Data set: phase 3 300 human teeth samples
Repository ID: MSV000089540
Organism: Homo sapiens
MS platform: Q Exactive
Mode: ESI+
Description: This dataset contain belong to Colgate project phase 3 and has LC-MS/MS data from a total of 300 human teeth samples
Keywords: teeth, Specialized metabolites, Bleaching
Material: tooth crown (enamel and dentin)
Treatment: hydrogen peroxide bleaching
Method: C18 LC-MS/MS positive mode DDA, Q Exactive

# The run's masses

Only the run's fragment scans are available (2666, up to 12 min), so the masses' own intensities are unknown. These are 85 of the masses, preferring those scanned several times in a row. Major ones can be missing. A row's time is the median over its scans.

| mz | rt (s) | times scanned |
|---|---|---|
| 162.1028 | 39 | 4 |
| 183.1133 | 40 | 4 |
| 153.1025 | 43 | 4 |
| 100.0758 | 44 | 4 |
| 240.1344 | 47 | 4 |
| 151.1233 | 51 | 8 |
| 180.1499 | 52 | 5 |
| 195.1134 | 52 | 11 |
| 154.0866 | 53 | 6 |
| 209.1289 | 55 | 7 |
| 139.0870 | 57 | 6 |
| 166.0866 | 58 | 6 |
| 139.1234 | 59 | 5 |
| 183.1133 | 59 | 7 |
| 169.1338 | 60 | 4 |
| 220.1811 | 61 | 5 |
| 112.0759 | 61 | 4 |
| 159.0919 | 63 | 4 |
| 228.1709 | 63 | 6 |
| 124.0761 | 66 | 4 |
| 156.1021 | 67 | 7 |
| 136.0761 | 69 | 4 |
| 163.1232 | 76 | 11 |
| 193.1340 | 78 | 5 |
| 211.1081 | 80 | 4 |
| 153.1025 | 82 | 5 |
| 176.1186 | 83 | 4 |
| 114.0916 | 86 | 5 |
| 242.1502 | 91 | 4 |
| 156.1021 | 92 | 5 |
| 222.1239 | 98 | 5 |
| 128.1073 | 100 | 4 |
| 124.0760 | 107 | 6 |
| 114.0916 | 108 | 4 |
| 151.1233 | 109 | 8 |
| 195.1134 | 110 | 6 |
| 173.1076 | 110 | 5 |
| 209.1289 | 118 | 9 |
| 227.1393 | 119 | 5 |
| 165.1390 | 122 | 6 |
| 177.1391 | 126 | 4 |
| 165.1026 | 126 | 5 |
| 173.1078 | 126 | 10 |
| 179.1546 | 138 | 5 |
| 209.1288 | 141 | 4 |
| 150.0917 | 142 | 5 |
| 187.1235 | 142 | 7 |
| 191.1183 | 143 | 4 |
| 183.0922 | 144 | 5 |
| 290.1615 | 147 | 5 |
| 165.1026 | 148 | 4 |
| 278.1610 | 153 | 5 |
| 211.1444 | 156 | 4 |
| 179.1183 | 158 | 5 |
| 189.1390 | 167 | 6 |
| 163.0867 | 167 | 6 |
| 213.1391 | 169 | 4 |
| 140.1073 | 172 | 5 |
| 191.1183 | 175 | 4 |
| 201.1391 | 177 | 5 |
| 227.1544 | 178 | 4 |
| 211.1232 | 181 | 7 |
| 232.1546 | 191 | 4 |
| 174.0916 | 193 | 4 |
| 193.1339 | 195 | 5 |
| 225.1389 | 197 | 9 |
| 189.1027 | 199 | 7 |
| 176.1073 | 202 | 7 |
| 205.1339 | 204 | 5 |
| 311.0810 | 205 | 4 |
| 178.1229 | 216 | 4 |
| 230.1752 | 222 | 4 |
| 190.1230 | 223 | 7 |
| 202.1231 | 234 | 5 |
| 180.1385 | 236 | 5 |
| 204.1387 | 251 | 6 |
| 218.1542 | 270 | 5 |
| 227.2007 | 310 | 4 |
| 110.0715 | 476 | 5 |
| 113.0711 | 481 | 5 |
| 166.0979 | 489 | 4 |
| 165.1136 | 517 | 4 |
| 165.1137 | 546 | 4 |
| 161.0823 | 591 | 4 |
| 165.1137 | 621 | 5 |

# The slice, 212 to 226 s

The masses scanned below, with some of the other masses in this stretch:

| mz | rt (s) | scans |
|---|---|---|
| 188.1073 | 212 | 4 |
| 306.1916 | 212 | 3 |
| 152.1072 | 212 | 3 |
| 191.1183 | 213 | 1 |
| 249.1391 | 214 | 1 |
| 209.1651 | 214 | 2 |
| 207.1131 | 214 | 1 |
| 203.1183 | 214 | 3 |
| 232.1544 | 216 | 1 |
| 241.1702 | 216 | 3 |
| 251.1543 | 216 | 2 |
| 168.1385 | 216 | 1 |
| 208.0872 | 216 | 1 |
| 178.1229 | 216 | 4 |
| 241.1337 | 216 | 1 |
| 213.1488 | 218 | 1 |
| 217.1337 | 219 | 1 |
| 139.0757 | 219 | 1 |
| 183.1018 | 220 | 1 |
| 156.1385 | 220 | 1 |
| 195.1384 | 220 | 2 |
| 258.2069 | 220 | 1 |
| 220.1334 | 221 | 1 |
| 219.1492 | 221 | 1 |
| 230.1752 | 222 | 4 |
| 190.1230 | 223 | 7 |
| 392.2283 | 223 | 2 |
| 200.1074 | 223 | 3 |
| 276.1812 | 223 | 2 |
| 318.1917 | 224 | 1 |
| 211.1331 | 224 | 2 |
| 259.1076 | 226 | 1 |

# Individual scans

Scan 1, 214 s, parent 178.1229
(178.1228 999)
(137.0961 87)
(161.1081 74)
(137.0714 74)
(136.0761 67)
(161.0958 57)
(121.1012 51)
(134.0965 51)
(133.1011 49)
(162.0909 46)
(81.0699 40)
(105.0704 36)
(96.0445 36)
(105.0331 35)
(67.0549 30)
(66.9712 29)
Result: The ion is C11H16NO+. Confidence 0.96.
Fragment ions: m/z 67.0549 C5H7+; m/z 81.0699 C6H9+ (loss of C5H7NO); m/z 96.0445 C5H6NO+ (loss of C6H10); m/z 105.0331 C7H5O+ (loss of C4H11N); m/z 105.0704 C8H9+ (loss of C3H7NO); m/z 121.1012 C9H13+ (loss of C2H3NO); m/z 133.1011 C10H13+ (loss of CH3NO); m/z 134.0965 C9H12N+ (loss of C2H4O); m/z 136.0761 C8H10NO+ (loss of C3H6); m/z 137.0961 C9H13O+ (loss of C2H3N); m/z 161.0958 C11H13O+ (loss of NH3); m/z 162.0909 C10H12NO+ (loss of CH4); m/z 178.1228 precursor

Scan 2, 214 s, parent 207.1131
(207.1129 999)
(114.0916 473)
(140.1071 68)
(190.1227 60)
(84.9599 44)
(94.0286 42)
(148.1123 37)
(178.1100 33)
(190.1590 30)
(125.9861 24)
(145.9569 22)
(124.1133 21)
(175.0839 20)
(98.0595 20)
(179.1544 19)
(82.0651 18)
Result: The ion is C11H15N2O2+. Confidence 0.99.
Fragment ions: m/z 94.0286 C5H4NO+; m/z 98.0595 C5H8NO+; m/z 114.0916 C6H12NO+ (loss of C5H3NO); m/z 124.1133 C8H14N+ (loss of C3HNO2); m/z 140.1071 C8H14NO+ (loss of C3HNO); m/z 148.1123 C10H14N+ (loss of CHNO2); m/z 207.1129 precursor
Chance of each structure for C11H16N2O3 [M+H-H2O]+: 21% COC1CC(CO)N(C(=O)c2ccc[nH]2)C1; 79% not listed

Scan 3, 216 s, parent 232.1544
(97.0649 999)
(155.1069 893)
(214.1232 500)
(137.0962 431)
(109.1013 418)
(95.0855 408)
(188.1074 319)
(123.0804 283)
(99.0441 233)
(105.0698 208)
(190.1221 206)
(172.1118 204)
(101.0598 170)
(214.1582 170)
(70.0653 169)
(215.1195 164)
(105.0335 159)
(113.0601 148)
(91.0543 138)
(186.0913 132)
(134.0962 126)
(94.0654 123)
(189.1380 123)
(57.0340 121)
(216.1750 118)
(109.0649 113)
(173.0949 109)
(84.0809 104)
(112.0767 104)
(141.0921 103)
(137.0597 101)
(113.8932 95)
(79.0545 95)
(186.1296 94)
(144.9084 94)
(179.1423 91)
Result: C11H22NO4+; most likely C11H18O4 as [M+NH4]+. No structure assigned. Confidence 0.92.
Fragment ions: m/z 57.0340 C3H5O+; m/z 79.0545 C6H7+; m/z 91.0543 C7H7+; m/z 95.0855 C7H11+; m/z 97.0649 C6H9O+; m/z 99.0441 C5H7O2+; m/z 101.0598 C5H9O2+; m/z 105.0335 C7H5O+; m/z 105.0698 C8H9+; m/z 109.0649 C7H9O+; m/z 109.1013 C8H13+; m/z 113.0601 C6H9O2+; m/z 123.0804 C8H11O+; m/z 137.0597 C8H9O2+; m/z 137.0962 C9H13O+; m/z 141.0921 C8H13O2+ (loss of C3H9NO2); m/z 155.1069 C9H15O2+ (loss of C2H7NO2)

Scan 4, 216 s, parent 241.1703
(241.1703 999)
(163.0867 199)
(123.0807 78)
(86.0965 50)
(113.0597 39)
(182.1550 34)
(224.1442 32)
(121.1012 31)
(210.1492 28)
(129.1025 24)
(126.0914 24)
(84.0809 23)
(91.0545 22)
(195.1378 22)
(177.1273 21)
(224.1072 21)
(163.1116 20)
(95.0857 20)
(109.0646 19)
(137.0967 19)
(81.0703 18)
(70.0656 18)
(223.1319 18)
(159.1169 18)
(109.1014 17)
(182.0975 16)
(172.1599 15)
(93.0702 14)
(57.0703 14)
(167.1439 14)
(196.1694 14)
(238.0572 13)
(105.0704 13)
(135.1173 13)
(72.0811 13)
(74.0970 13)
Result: The ion is C16H21N2+. This scan alone may not settle the call.

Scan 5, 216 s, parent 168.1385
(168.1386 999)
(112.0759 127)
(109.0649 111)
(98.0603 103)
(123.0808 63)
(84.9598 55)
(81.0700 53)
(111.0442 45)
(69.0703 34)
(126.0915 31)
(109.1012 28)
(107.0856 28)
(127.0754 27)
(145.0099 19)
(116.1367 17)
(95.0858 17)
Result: The ion is C10H18NO+. Confidence 1.00.
Fragment ions: m/z 69.0703 C5H9+ (loss of C5H9NO); m/z 81.0700 C6H9+ (loss of C4H9NO); m/z 95.0858 C7H11+ (loss of C3H7NO); m/z 98.0603 C5H8NO+ (loss of C5H10); m/z 107.0856 C8H11+ (loss of C2H7NO); m/z 109.0649 C7H9O+ (loss of C3H9N); m/z 109.1012 C8H13+ (loss of C2H5NO); m/z 112.0759 C6H10NO+ (loss of C4H8); m/z 123.0808 C8H11O+ (loss of C2H7N); m/z 126.0915 C7H12NO+ (loss of C3H6); m/z 168.1386 precursor

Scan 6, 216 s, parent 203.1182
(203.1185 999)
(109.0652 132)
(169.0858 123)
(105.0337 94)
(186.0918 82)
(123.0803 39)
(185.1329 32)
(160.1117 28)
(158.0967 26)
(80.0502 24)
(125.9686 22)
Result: Ion formula probably C12H15N2O+. Confidence 0.87.
Fragment ions: m/z 80.0502 C5H6N+; m/z 105.0337 C7H5O+ (loss of C5H10N2); m/z 109.0652 C7H9O+ (loss of C5H6N2); m/z 123.0803 C8H11O+ (loss of C4H4N2); m/z 158.0967 C11H12N+ (loss of CH3NO); m/z 160.1117 C11H14N+ (loss of HNCO); m/z 186.0918 C12H12NO+ (loss of NH3); m/z 203.1185 precursor
Chance of each structure for C12H14N2O [M+H]+: 14% N-(4-cyanobutyl)benzamide, N#CCCCCNC(=O)c1ccccc1; 86% not listed

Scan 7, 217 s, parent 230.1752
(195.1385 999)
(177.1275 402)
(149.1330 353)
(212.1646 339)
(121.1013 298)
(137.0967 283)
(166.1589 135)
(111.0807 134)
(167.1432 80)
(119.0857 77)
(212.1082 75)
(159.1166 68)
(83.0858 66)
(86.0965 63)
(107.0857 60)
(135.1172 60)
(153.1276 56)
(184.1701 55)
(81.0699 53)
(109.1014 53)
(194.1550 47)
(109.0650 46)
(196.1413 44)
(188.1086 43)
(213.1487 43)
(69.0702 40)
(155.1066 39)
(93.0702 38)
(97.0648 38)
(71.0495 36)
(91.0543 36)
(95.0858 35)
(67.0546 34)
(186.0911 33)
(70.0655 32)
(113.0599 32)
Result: The ion is C12H24NO3+. Confidence 1.00.
Fragment ions: m/z 69.0702 C5H9+; m/z 81.0699 C6H9+; m/z 83.0858 C6H11+; m/z 86.0965 C5H12N+; m/z 107.0857 C8H11+; m/z 109.0650 C7H9O+; m/z 109.1014 C8H13+; m/z 111.0807 C7H11O+; m/z 119.0857 C9H11+; m/z 121.1013 C9H13+; m/z 135.1172 C10H15+; m/z 137.0967 C9H13O+; m/z 149.1330 C11H17+; m/z 153.1276 C10H17O+ (loss of C2H7NO2); m/z 159.1166 C12H15+; m/z 166.1589 C11H20N+ (loss of CH2O2 + H2O); m/z 167.1432 C11H19O+ (loss of CH5NO2); m/z 177.1275 C12H17O+ (loss of 2 H2O + NH3); m/z 184.1701 C11H22NO+ (loss of CH2O2); m/z 194.1550 C12H20NO+ (loss of 2 H2O); m/z 195.1385 C12H19O2+ (loss of H2O + NH3); m/z 212.1646 C12H22NO2+ (loss of H2O); m/z 213.1487 C12H21O3+ (loss of NH3)

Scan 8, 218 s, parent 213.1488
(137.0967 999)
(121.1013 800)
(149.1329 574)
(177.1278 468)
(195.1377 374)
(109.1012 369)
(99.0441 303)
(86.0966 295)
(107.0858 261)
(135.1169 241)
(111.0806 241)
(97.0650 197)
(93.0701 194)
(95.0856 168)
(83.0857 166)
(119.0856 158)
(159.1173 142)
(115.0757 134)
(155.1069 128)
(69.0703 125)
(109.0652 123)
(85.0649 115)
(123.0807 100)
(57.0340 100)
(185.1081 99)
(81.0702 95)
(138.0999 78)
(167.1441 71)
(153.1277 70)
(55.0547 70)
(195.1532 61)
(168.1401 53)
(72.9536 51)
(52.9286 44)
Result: Level 4: C12H21O3+.
Fragment ions: m/z 55.0547 C4H7+; m/z 57.0340 C3H5O+; m/z 69.0703 C5H9+; m/z 81.0702 C6H9+; m/z 83.0857 C6H11+; m/z 85.0649 C5H9O+; m/z 93.0701 C7H9+; m/z 95.0856 C7H11+; m/z 97.0650 C6H9O+; m/z 99.0441 C5H7O2+; m/z 107.0858 C8H11+; m/z 109.0652 C7H9O+; m/z 109.1012 C8H13+; m/z 111.0806 C7H11O+; m/z 115.0757 C6H11O2+ (loss of C6H10O); m/z 119.0856 C9H11+; m/z 121.1013 C9H13+ (loss of C3H8O3); m/z 123.0807 C8H11O+ (loss of C4H10O2); m/z 135.1169 C10H15+ (loss of C2H6O3); m/z 137.0967 C9H13O+ (loss of C3H8O2); m/z 149.1329 C11H17+ (loss of CH2O2 + H2O); m/z 153.1277 C10H17O+ (loss of C2H4O2); m/z 155.1069 C9H15O2+ (loss of C3H6O); m/z 159.1173 C12H15+ (loss of 3 H2O); m/z 167.1441 C11H19O+ (loss of CH2O2); m/z 177.1278 C12H17O+ (loss of 2 H2O); m/z 195.1377 C12H19O2+ (loss of H2O)

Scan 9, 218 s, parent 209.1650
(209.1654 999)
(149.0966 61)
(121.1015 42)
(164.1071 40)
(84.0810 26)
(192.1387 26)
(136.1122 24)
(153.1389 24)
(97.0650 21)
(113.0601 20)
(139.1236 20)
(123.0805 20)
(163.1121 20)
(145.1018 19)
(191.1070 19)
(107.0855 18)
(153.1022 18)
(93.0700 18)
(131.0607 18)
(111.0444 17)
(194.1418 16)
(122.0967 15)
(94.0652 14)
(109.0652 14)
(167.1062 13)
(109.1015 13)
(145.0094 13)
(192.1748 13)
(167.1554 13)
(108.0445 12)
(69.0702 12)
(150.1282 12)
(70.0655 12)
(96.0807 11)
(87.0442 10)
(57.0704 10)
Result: C12H21N2O+; most likely C12H20N2O as [M+H]+. No structure assigned. Confidence 0.83.
Fragment ions: m/z 57.0704 C4H9+; m/z 69.0702 C5H9+; m/z 70.0655 C4H8N+; m/z 84.0810 C5H10N+; m/z 93.0700 C7H9+; m/z 94.0652 C6H8N+; m/z 96.0807 C6H10N+; m/z 97.0650 C6H9O+; m/z 107.0855 C8H11+; m/z 108.0445 C6H6NO+; m/z 109.0652 C7H9O+; m/z 109.1015 C8H13+; m/z 121.1015 C9H13+ (loss of C3H8N2O); m/z 122.0967 C8H12N+ (loss of C4H9NO); m/z 123.0805 C8H11O+ (loss of C4H10N2); m/z 136.1122 C9H14N+ (loss of C3H7NO); m/z 139.1236 C8H15N2+ (loss of C4H6O); m/z 145.1018 C11H13+; m/z 149.0966 C10H13O+ (loss of C2H8N2); m/z 150.1282 C10H16N+ (loss of C2H5NO); m/z 153.1022 C8H13N2O+ (loss of C4H8); m/z 153.1389 C9H17N2+ (loss of C3H4O); m/z 163.1121 C11H15O+ (loss of CH6N2); m/z 164.1071 C10H14NO+ (loss of C2H7N); m/z 167.1554 C10H19N2+ (loss of C2H2O); m/z 192.1387 C12H18NO+ (loss of NH3); m/z 194.1418 C11H18N2O+•; m/z 209.1654 precursor

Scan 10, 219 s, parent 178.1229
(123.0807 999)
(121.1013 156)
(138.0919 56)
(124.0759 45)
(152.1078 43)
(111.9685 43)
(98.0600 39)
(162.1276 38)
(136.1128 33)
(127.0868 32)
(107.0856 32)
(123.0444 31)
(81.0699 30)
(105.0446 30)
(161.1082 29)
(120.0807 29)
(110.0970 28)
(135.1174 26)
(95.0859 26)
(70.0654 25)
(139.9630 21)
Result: The ion is C11H16NO+. Confidence 0.99.
Fragment ions: m/z 121.1013 C9H13+ (loss of C2H3NO); m/z 123.0807 C8H11O+ (loss of C3H5N); m/z 124.0759 C7H10NO+ (loss of C4H6); m/z 138.0919 C8H12NO+ (loss of C3H4); m/z 152.1078 C9H14NO+ (loss of C2H2)

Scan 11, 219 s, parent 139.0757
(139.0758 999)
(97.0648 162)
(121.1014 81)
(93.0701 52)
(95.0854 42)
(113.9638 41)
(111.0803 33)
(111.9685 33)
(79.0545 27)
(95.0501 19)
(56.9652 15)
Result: The ion is C8H11O2+. Confidence 1.00.
Fragment ions: m/z 79.0545 C6H7+ (loss of C2H4O2); m/z 93.0701 C7H9+ (loss of CH2O2); m/z 95.0501 C6H7O+ (loss of C2H4O); m/z 95.0854 C7H11+ (loss of CO2); m/z 97.0648 C6H9O+ (loss of C2H2O); m/z 111.0803 C7H11O+ (loss of CO); m/z 139.0758 precursor
Chance of each structure for C8H10O2 [M+H]+: 9% 2-Acetyl-3,5-dimethylfuran, CC(=O)c1oc(C)cc1C; 7% 3-Acetyl-2,5-dimethylfuran, CC(=O)c1cc(C)oc1C; 4% 1-(4,5-dimethylfuran-2-yl)ethanone, CC(=O)c1cc(C)c(C)o1; 3% [(E)-hex-2-en-4-ynyl] acetate, CC#CC=CCOC(C)=O; 77% not listed

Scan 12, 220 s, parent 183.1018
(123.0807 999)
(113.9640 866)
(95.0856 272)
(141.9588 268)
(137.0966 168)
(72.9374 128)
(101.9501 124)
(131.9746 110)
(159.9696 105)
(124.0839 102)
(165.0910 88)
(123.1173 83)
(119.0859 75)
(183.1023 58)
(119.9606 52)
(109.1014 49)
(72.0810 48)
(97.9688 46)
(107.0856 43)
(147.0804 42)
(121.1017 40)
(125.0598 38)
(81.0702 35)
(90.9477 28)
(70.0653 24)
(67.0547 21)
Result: C10H15O3+; most likely C10H14O3 as [M+H]+. No structure assigned. Some main peaks are unassigned, so the spectrum may be mixed.

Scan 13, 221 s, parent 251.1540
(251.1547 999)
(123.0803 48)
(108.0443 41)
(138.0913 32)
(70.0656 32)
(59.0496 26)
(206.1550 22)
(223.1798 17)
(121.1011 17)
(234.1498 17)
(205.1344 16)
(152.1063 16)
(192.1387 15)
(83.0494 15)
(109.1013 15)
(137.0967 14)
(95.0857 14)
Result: Ion formula probably C17H19N2+. This scan alone may not settle the call.

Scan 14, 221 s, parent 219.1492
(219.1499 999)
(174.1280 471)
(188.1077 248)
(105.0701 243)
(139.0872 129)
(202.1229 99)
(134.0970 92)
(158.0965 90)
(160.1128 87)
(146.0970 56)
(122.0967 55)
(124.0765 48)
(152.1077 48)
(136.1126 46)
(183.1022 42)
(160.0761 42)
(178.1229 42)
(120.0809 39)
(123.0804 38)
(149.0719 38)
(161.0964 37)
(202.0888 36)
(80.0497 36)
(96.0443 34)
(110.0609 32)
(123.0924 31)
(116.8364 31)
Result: C13H19N2O+; most likely C13H18N2O as [M+H]+. No structure assigned. Confidence 0.83.
Fragment ions: m/z 80.0497 C5H6N+; m/z 96.0443 C5H6NO+; m/z 105.0701 C8H9+; m/z 110.0609 C6H8NO+; m/z 120.0809 C8H10N+ (loss of C5H9NO); m/z 122.0967 C8H12N+ (loss of C5H7NO); m/z 123.0804 C8H11O+ (loss of C5H8N2); m/z 123.0924 C7H11N2+ (loss of C6H8O); m/z 124.0765 C7H10NO+ (loss of C6H9N); m/z 134.0970 C9H12N+ (loss of C4H7NO); m/z 136.1126 C9H14N+ (loss of C4H5NO); m/z 139.0872 C7H11N2O+ (loss of C6H8); m/z 146.0970 C10H12N+ (loss of C3H7NO); m/z 149.0719 C8H9N2O+ (loss of C5H10); m/z 152.1077 C9H14NO+ (loss of C4H5N); m/z 158.0965 C11H12N+ (loss of C2H7NO); m/z 160.0761 C10H10NO+ (loss of C3H9N); m/z 160.1128 C11H14N+ (loss of C2H5NO); m/z 161.0964 C11H13O+ (loss of C2H6N2); m/z 174.1280 C12H16N+ (loss of CH3NO); m/z 178.1229 C11H16NO+ (loss of C2H3N); m/z 188.1077 C12H14NO+ (loss of CH5N); m/z 202.1229 C13H16NO+ (loss of NH3); m/z 219.1499 precursor

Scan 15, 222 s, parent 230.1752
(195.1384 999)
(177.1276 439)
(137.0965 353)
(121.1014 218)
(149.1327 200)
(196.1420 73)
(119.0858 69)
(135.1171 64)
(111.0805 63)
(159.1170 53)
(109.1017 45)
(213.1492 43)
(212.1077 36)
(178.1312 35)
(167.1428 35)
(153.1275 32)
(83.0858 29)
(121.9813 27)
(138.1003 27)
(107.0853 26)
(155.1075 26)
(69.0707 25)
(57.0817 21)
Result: C12H24NO3+; most likely C12H20O3 as [M+NH4]+. No structure assigned. Confidence 0.96. Class: Lactones.
Fragment ions: m/z 109.1017 C8H13+; m/z 111.0805 C7H11O+; m/z 119.0858 C9H11+; m/z 121.1014 C9H13+; m/z 135.1171 C10H15+; m/z 137.0965 C9H13O+; m/z 149.1327 C11H17+; m/z 159.1170 C12H15+; m/z 177.1276 C12H17O+ (loss of 2 H2O + NH3); m/z 195.1384 C12H19O2+ (loss of H2O + NH3); m/z 213.1492 C12H21O3+ (loss of NH3)

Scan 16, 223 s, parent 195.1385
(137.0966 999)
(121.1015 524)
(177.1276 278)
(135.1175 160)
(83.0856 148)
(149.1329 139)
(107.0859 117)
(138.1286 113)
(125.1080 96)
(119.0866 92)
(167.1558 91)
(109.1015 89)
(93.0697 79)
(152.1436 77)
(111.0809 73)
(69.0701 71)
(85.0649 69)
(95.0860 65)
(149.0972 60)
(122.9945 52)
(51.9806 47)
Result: Elutes with scan 15, and the two masses fit one molecule, C12H20O3, as [M+NH4]+ there and [M+H-H2O]+ here. The ion is then C12H19O2+.
Fragment ions: m/z 69.0701 C5H9+; m/z 83.0856 C6H11+; m/z 85.0649 C5H9O+; m/z 93.0697 C7H9+; m/z 95.0860 C7H11+; m/z 107.0859 C8H11+ (loss of C4H8O2); m/z 109.1015 C8H13+ (loss of C4H6O2); m/z 111.0809 C7H11O+ (loss of C5H8O); m/z 119.0866 C9H11+ (loss of C3H8O2); m/z 121.1015 C9H13+ (loss of C3H6O2); m/z 135.1175 C10H15+ (loss of C2H4O2); m/z 137.0966 C9H13O+ (loss of C3H6O); m/z 149.0972 C10H13O+ (loss of C2H6O); m/z 149.1329 C11H17+ (loss of CH2O2); m/z 177.1276 C12H17O+ (loss of H2O)

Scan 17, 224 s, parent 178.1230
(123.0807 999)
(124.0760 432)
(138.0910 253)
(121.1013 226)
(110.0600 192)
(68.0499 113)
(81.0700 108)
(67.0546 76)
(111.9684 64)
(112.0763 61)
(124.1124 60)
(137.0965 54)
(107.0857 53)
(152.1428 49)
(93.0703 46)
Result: C11H16NO+; most likely C11H15NO as [M+H]+. No structure assigned. Confidence 0.74.
Fragment ions: m/z 67.0546 C5H7+; m/z 68.0499 C4H6N+; m/z 81.0700 C6H9+ (loss of C5H7NO); m/z 93.0703 C7H9+ (loss of C4H7NO); m/z 107.0857 C8H11+ (loss of C3H5NO); m/z 110.0600 C6H8NO+ (loss of C5H8); m/z 112.0763 C6H10NO+ (loss of C5H6); m/z 121.1013 C9H13+ (loss of C2H3NO); m/z 123.0807 C8H11O+ (loss of C3H5N); m/z 124.0760 C7H10NO+ (loss of C4H6); m/z 124.1124 C8H14N+ (loss of C3H2O); m/z 137.0965 C9H13O+ (loss of C2H3N); m/z 138.0910 C8H12NO+ (loss of C3H4)

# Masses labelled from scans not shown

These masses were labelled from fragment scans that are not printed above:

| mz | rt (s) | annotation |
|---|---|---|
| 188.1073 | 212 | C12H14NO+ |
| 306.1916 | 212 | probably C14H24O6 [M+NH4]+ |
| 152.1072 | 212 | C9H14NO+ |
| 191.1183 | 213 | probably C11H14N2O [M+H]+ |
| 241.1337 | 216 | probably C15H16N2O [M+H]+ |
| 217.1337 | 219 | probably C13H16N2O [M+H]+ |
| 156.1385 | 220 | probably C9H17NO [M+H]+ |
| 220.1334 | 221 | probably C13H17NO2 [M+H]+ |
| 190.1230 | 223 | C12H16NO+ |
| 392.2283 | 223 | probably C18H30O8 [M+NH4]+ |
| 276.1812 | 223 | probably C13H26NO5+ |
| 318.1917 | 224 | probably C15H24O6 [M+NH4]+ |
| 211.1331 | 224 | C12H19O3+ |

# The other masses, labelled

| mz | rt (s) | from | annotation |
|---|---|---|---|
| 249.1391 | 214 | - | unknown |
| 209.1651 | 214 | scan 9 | probably C12H20N2O [M+H]+ |
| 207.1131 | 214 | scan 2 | C11H15N2O2+ |
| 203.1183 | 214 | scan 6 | tentatively C12H15N2O+ |
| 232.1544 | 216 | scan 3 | probably C11H18O4 [M+NH4]+ |
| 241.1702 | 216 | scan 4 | probably C16H21N2+ |
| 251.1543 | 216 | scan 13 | tentatively C17H19N2+ |
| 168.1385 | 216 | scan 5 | C10H18NO+ |
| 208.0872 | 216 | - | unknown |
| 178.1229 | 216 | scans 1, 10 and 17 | probably C11H15NO [M+H]+ |
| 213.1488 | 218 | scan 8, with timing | probably [M+H]+ of the molecule that gives 230.1752 (C12H20O3) |
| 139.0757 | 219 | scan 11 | C8H11O2+ |
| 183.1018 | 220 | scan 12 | probably C10H14O3 [M+H]+ (the spectrum may be mixed) |
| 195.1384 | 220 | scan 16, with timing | probably [M+H-H2O]+ of the molecule that gives 230.1752 (C12H20O3) |
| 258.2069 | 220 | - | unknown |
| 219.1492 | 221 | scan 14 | probably C13H18N2O [M+H]+ |
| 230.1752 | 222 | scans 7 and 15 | probably C12H20O3 [M+NH4]+ |
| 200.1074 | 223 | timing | probably [M+H-NH3]+ of the molecule that gives 217.1337 (C13H16N2O) |
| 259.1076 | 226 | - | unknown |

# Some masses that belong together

- At 219 s, 2 masses probably come from one molecule, C13H16N2O: 217.1337 [M+H]+ and 200.1074 [M+H-NH3]+.
- At 222 s, 3 masses probably come from one molecule, C12H20O3: 230.1752 [M+NH4]+, 213.1488 [M+H]+ and 195.1384 [M+H-H2O]+.